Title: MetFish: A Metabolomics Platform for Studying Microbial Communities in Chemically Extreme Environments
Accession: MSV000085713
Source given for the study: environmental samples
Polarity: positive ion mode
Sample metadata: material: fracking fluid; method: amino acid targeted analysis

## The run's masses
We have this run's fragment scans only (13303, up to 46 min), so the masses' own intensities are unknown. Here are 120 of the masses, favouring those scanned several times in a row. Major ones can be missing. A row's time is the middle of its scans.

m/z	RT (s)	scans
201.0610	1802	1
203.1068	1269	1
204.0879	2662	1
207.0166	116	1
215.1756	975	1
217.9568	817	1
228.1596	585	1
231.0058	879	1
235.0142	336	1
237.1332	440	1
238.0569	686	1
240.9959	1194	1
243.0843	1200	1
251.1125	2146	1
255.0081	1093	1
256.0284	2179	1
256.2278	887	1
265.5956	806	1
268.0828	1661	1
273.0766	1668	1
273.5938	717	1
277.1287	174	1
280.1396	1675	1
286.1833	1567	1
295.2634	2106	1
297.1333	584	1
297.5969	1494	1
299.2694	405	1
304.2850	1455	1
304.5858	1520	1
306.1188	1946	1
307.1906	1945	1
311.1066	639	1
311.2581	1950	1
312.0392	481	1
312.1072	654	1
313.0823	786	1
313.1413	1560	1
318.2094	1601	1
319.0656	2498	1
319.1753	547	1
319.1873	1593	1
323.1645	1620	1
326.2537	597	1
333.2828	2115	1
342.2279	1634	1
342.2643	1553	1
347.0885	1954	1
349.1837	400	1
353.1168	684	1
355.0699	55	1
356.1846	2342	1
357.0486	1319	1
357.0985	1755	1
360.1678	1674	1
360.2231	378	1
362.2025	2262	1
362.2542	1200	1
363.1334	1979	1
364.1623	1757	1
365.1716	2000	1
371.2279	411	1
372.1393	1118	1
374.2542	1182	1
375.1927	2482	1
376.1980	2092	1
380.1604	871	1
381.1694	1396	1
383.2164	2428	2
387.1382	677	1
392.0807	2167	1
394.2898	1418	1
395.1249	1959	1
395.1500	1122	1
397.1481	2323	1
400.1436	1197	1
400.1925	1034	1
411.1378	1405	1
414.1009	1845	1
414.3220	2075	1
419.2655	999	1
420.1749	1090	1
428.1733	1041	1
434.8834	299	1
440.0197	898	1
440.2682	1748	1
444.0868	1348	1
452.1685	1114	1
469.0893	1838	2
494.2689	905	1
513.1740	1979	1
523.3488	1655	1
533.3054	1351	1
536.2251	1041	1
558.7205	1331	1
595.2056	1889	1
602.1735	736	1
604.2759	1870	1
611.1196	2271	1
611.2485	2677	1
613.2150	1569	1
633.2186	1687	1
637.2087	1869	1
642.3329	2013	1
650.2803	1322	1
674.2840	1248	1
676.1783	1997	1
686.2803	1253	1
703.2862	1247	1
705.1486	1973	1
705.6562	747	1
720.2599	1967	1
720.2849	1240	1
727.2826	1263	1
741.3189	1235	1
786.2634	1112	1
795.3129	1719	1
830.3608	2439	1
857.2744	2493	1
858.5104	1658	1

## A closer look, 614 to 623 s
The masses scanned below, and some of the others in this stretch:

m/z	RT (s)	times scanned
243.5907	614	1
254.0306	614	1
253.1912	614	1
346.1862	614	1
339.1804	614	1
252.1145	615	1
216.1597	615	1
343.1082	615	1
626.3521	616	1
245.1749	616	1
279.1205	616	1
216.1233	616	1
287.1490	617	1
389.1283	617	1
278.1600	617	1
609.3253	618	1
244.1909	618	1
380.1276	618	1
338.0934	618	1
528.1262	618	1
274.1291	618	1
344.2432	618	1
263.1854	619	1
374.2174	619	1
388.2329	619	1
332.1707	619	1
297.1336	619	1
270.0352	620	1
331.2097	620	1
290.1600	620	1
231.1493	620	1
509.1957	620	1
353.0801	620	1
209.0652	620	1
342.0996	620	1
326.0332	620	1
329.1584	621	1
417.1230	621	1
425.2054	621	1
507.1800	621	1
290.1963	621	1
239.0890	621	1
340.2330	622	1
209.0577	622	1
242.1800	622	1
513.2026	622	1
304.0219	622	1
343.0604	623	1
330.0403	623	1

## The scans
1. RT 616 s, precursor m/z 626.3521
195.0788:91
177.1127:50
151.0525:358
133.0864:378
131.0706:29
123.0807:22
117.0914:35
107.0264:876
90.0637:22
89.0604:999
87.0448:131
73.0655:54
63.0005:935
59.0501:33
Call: [M+NH4]+ of C26H53ClO13; a weak lead is OCCOCCOCCOCCOCCOCCOCCOCCOCCOCCOCCOCCOCCCl or something close to it.
Fragment ions: 63.0005 = C2H4Cl+; 73.0655 = C4H9O+; 87.0448 = C4H7O2+; 89.0604 = C4H9O2+; 107.0264 = C4H8ClO+; 133.0864 = C6H13O3+; 151.0525 = C6H12ClO2+; 177.1127 = C8H17O4+; 195.0788 = C8H16ClO3+
Structure candidates for C26H53ClO13 [M+NH4]+, most likely first: 43% OCCOCCOCCOCCOCCOCCOCCOCCOCCOCCOCCOCCOCCCl; 57% not listed

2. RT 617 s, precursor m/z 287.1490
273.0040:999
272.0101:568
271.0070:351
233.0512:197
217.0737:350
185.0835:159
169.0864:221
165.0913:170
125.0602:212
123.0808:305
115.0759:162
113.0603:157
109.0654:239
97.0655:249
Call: By mass alone: 125.0602 C7H9O2+, 115.0759 C6H11O2+, 113.0603 C6H9O2+, 109.0654 C7H9O+, 97.0655 C6H9O+.

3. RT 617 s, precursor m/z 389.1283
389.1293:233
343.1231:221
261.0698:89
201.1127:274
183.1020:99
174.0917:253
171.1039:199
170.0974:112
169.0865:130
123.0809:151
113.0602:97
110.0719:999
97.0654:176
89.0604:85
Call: Ion C18H21N4O4S+, likely [M+H]+ of C18H20N4O4S; structure open.
Fragment ions: 97.0654 = C6H9O+; 110.0719 = C5H8N3+; 113.0602 = C6H9O2+; 123.0809 = C8H11O+; 169.0865 = C9H13O3+; 183.1020 = C10H15O3+; 201.1127 = C10H17O4+; 261.0698 = C13H13N2O2S+; 343.1231 = C17H19N4O2S+ (CH2O2 lost); 389.1293 = C18H21N4O4S+ precursor
Structure candidates for C18H20N4O4S [M+H]+, most likely first: 38% CN(C)c1cccc2c(S(=O)(=O)NC(Cc3cnc[nH]3)C(=O)O)cccc12; 6% CN(C)c1cccc2c(S(=O)(=O)OC(=O)C(N)Cc3cnc[nH]3)cccc12; 56% not listed

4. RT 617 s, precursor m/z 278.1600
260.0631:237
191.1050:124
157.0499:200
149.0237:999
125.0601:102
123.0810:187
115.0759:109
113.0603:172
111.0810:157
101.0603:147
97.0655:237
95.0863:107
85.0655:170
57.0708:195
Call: The ion is C12H24NO6+. This ion alone may not settle the call.
Fragment ions: 57.0708 = C4H9+; 85.0655 = C5H9O+; 95.0863 = C7H11+; 97.0655 = C6H9O+; 101.0603 = C5H9O2+; 111.0810 = C7H11O+; 113.0603 = C6H9O2+; 115.0759 = C6H11O2+; 123.0810 = C8H11O+; 125.0601 = C7H9O2+; 149.0237 = C8H5O3+

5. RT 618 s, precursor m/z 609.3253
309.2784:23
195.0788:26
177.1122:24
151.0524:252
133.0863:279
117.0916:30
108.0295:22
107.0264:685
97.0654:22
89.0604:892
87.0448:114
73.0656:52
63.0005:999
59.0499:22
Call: Elutes with scan 1, and the two masses fit one molecule, C26H53ClO13, as [M+NH4]+ there and [M+H]+ here. So this ion is probably C26H54ClO13+.
Fragment ions: 63.0005 = C2H4Cl+; 73.0656 = C4H9O+; 87.0448 = C4H7O2+; 89.0604 = C4H9O2+; 107.0264 = C4H8ClO+; 133.0863 = C6H13O3+; 151.0524 = C6H12ClO2+

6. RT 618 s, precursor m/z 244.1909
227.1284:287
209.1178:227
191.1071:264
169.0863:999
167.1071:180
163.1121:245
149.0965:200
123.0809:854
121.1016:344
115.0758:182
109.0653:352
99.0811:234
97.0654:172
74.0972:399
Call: The ion is C13H26NO3+.
Fragment ions: 97.0654 = C6H9O+; 99.0811 = C6H11O+; 109.0653 = C7H9O+; 115.0758 = C6H11O2+; 121.1016 = C9H13+; 123.0809 = C8H11O+; 149.0965 = C10H13O+; 163.1121 = C11H15O+; 167.1071 = C10H15O2+

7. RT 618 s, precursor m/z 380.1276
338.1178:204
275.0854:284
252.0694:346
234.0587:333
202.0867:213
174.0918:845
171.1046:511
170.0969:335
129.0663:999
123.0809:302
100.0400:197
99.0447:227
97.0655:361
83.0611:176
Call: [M+H]+ of C17H21N3O5S; a weak lead is CN(C)c1cccc2c(S(=O)(=O)NC(CCC(N)=O)C(=O)O)cccc12 or something close to it. Class: Carboxylic acids and derivatives.
Fragment ions: 83.0611 = C4H7N2+; 97.0655 = C6H9O+; 99.0447 = C5H7O2+; 100.0400 = C4H6NO2+; 123.0809 = C8H11O+; 129.0663 = C5H9N2O2+; 202.0867 = C12H12NO2+; 234.0587 = C12H12NO2S+; 252.0694 = C12H14NO3S+; 275.0854 = C14H15N2O2S+; 338.1178 = C15H20N3O4S+ (C2H2O lost)

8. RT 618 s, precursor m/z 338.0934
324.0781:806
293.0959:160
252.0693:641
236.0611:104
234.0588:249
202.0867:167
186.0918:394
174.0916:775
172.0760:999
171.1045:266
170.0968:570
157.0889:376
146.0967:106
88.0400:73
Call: Probably not a sample metabolite as such: calcium adduct ion, CaC9H22N4O5S+.

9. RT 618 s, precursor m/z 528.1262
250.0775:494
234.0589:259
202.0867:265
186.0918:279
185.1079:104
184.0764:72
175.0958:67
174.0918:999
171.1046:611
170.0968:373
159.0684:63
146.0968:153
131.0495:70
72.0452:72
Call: Candidate ion formulas, none certain: C25H26N3O6S2+ 0.18. By mass alone: 146.0968 C10H12N+, 72.0452 C3H6NO+.

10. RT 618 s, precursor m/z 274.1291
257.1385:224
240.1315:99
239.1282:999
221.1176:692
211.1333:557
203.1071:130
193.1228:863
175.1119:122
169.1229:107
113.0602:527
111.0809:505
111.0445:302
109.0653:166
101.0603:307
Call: By mass alone: 113.0602 C6H9O2+, 111.0809 C7H11O+, 111.0445 C6H7O2+, 109.0653 C7H9O+, 101.0603 C5H9O2+.

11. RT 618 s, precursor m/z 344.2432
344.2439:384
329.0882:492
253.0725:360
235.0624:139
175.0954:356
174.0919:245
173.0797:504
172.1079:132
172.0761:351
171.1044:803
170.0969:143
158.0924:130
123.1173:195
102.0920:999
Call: By mass alone: 123.1173 C9H15+, 102.0920 C5H12NO+.

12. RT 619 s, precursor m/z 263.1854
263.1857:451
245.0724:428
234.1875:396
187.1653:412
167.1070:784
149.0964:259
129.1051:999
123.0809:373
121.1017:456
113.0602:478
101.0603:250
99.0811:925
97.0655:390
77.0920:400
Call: Tentative composition C13H27O5+.
Fragment ions: 97.0655 = C6H9O+; 99.0811 = C6H11O+; 101.0603 = C5H9O2+; 113.0602 = C6H9O2+; 121.1017 = C9H13+; 123.0809 = C8H11O+; 149.0964 = C10H13O+; 167.1070 = C10H15O2+; 263.1857 = C13H27O5+ precursor

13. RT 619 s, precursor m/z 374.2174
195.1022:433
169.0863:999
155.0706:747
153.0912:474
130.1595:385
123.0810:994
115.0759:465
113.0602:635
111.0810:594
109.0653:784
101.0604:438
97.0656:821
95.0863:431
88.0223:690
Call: The ion is C18H32NO7+.
Fragment ions: 95.0863 = C7H11+; 97.0656 = C6H9O+; 101.0604 = C5H9O2+; 109.0653 = C7H9O+; 111.0810 = C7H11O+; 113.0602 = C6H9O2+; 115.0759 = C6H11O2+; 123.0810 = C8H11O+; 153.0912 = C9H13O2+; 155.0706 = C8H11O3+; 169.0863 = C9H13O3+; 195.1022 = C11H15O3+

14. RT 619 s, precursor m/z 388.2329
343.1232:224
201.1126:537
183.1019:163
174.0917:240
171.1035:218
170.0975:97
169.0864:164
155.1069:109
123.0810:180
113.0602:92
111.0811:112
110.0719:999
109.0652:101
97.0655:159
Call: By mass alone: 123.0810 C8H11O+, 113.0602 C6H9O2+, 111.0811 C7H11O+, 110.0719 C5H8N3+, 109.0652 C7H9O+, 97.0655 C6H9O+.

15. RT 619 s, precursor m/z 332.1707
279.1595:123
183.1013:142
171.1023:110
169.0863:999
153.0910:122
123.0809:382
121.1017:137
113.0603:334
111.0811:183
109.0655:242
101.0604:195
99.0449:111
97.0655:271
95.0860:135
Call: Ion C15H26NO7+, likely [M+NH4]+ of C15H22O7; structure open.
Fragment ions: 95.0860 = C7H11+; 97.0655 = C6H9O+; 99.0449 = C5H7O2+; 101.0604 = C5H9O2+; 109.0655 = C7H9O+; 111.0811 = C7H11O+; 113.0603 = C6H9O2+; 121.1017 = C9H13+; 123.0809 = C8H11O+; 153.0910 = C9H13O2+; 169.0863 = C9H13O3+

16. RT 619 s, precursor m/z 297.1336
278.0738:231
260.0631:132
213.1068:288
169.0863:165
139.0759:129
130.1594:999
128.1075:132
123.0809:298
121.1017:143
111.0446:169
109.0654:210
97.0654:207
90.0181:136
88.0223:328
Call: Tentative composition C15H21O6+. May be an in-source fragment. Much of the strong signal is not assigned to this ion.

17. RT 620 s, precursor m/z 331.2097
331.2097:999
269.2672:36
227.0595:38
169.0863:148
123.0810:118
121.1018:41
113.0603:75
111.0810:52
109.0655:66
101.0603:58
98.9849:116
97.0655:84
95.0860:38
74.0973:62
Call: By mass alone: 123.0810 C8H11O+, 121.1018 C9H13+, 113.0603 C6H9O2+, 111.0810 C7H11O+, 109.0655 C7H9O+, 101.0603 C5H9O2+, 97.0655 C6H9O+, 95.0860 C7H11+, 74.0973 C4H12N+.

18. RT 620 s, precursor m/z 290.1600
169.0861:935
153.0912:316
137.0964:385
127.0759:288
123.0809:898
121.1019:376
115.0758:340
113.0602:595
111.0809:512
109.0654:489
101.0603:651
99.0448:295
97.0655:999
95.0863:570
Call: Ion C13H24NO6+, likely [M+NH4]+ of C13H20O6; structure open.
Fragment ions: 95.0863 = C7H11+; 97.0655 = C6H9O+; 99.0448 = C5H7O2+; 101.0603 = C5H9O2+; 109.0654 = C7H9O+; 111.0809 = C7H11O+; 113.0602 = C6H9O2+; 115.0758 = C6H11O2+; 121.1019 = C9H13+; 123.0809 = C8H11O+; 127.0759 = C7H11O2+; 137.0964 = C9H13O+; 153.0912 = C9H13O2+; 169.0861 = C9H13O3+

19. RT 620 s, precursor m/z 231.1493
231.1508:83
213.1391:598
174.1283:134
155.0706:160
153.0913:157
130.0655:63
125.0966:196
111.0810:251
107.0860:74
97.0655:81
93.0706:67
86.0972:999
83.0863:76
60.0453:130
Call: Tentative composition C14H19N2O+.
Fragment ions: 60.0453 = C2H6NO+; 83.0863 = C6H11+; 86.0972 = C5H12N+; 93.0706 = C7H9+; 97.0655 = C6H9O+; 107.0860 = C8H11+; 111.0810 = C7H11O+; 125.0966 = C8H13O+; 130.0655 = C9H8N+; 174.1283 = C12H16N+ (C2H3NO lost); 213.1391 = C14H17N2+ (H2O lost); 231.1508 = C14H19N2O+ precursor

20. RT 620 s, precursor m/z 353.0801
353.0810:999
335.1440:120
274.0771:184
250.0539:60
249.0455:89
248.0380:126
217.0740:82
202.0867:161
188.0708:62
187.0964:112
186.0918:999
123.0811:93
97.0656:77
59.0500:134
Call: By mass alone: 123.0811 C8H11O+, 97.0656 C6H9O+, 59.0500 C3H7O+.

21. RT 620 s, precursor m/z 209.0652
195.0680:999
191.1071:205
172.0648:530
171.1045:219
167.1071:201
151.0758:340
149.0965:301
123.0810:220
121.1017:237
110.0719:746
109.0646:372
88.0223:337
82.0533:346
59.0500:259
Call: By mass alone: 123.0810 C8H11O+, 121.1017 C9H13+, 110.0719 C5H8N3+, 59.0500 C3H7O+.

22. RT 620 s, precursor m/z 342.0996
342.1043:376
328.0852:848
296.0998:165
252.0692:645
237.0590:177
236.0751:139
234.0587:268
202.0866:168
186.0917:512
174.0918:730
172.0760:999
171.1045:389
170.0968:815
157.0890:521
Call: No confident match or formula.

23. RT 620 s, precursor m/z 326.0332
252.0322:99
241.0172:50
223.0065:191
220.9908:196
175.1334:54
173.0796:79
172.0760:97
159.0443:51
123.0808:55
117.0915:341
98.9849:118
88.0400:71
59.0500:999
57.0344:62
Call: By mass alone: 123.0808 C8H11O+, 117.0915 C6H13O2+, 88.0400 C3H6NO2+, 59.0500 C3H7O+, 57.0344 C3H5O+.

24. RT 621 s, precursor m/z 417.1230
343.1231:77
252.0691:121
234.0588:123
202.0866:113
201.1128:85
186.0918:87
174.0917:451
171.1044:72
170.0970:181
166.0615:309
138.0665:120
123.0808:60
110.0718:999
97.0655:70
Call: Candidate ion formulas, none certain: C19H21N4O5S+ 0.67. The first would be C19H20N4O5S as [M+H]+. If C19H21N4O5S+: assigned product ions: 343.1231 C17H19N4O2S+, 234.0588 C12H12NO2S+, 202.0866 C12H12NO2+, 186.0918 C12H12NO+, 166.0615 C7H8N3O2+, 138.0665 C6H8N3O+, 123.0808 C8H11O+, 110.0718 C5H8N3+, 97.0655 C6H9O+.

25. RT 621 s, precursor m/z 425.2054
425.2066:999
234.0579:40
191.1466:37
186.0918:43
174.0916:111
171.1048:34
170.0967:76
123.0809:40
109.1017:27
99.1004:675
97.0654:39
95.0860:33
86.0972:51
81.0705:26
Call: By mass alone: 123.0809 C8H11O+, 97.0654 C6H9O+, 86.0972 C5H12N+.

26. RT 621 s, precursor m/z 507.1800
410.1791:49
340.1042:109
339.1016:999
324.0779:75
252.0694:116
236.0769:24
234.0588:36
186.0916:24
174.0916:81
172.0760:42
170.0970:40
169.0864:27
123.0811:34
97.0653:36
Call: Candidate ion formulas, none certain: C24H31N2O8S+ 0.32.

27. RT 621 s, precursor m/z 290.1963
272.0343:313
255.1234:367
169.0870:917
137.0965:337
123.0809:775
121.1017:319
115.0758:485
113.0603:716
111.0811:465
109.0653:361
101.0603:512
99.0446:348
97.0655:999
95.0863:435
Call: Ion C14H28NO5+, likely [M+NH4]+ of C14H24O5; structure open.
Fragment ions: 95.0863 = C7H11+; 97.0655 = C6H9O+; 99.0446 = C5H7O2+; 101.0603 = C5H9O2+; 109.0653 = C7H9O+; 111.0811 = C7H11O+; 113.0603 = C6H9O2+; 115.0758 = C6H11O2+; 121.1017 = C9H13+; 123.0809 = C8H11O+; 137.0965 = C9H13O+

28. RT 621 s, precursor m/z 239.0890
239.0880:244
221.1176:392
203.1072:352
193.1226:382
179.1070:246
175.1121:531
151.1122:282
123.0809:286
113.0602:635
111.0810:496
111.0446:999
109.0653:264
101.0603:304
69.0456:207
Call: Ion C10H16NaO5+, likely [M+Na]+ of C10H16O5; structure open. This ion alone may not settle the call.
Fragment ions: 101.0603 = C5H9O2+; 109.0653 = C7H9O+; 111.0446 = C6H7O2+; 111.0810 = C7H11O+; 113.0602 = C6H9O2+; 123.0809 = C8H11O+; 239.0880 = C10H16NaO5+ precursor

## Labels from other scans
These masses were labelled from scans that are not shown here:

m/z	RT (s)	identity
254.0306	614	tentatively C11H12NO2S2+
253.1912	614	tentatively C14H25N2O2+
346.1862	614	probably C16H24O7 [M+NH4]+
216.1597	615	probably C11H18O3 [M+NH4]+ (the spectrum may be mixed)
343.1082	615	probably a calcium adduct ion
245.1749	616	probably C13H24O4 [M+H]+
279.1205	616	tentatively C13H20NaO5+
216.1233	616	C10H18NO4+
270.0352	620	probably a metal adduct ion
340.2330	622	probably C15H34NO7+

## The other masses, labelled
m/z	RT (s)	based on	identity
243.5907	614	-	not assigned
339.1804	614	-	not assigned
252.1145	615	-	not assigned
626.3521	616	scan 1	tentatively OCCOCCOCCOCCOCCOCCOCCOCCOCCOCCOCCOCCOCCCl or an isomer, C26H53ClO13 [M+NH4]+, usually a lab contaminant
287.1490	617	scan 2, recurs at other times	not assigned (perhaps background, or a peak's tail)
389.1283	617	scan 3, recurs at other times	probably C18H20N4O4S [M+H]+ (perhaps background, or a peak's tail)
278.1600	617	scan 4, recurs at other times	probably C12H24NO6+ (perhaps background, or a peak's tail)
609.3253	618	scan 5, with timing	probably [M+H]+ of the molecule that gives 626.3521 (tentatively OCCOCCOCCOCCOCCOCCOCCOCCOCCOCCOCCOCCOCCCl or an isomer), usually a lab contaminant
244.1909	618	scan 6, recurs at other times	C13H26NO3+ (perhaps background, or a peak's tail)
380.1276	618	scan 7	tentatively CN(C)c1cccc2c(S(=O)(=O)NC(CCC(N)=O)C(=O)O)cccc12 or an isomer, C17H21N3O5S [M+H]+
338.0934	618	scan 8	probably a calcium adduct ion
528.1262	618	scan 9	not assigned
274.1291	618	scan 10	not assigned
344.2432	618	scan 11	not assigned
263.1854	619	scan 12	tentatively C13H27O5+
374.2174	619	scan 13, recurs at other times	C18H32NO7+ (perhaps background, or a peak's tail)
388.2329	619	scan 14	not assigned
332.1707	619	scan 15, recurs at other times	probably C15H22O7 [M+NH4]+ (perhaps background, or a peak's tail)
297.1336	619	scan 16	tentatively C15H21O6+ (the spectrum may be mixed)
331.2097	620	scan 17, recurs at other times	not assigned (perhaps background, or a peak's tail)
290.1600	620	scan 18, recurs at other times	probably C13H20O6 [M+NH4]+ (perhaps background, or a peak's tail)
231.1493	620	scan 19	tentatively C14H19N2O+
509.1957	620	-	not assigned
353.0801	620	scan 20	not assigned
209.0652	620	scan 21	not assigned
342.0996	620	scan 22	not assigned
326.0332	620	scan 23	not assigned
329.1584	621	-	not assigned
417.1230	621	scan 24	not assigned
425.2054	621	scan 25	not assigned
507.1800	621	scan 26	not assigned
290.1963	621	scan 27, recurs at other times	probably C14H24O5 [M+NH4]+ (perhaps background, or a peak's tail)
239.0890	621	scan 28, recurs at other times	probably C10H16O5 [M+Na]+ (perhaps background, or a peak's tail)
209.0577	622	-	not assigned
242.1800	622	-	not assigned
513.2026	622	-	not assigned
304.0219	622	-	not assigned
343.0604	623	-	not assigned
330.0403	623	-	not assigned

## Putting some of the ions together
- At 616 s, 2 masses probably come from one molecule, tentatively OCCOCCOCCOCCOCCOCCOCCOCCOCCOCCOCCOCCOCCCl or an isomer (C26H53ClO13), usually a lab contaminant: 626.3521 [M+NH4]+ and 609.3253 [M+H]+.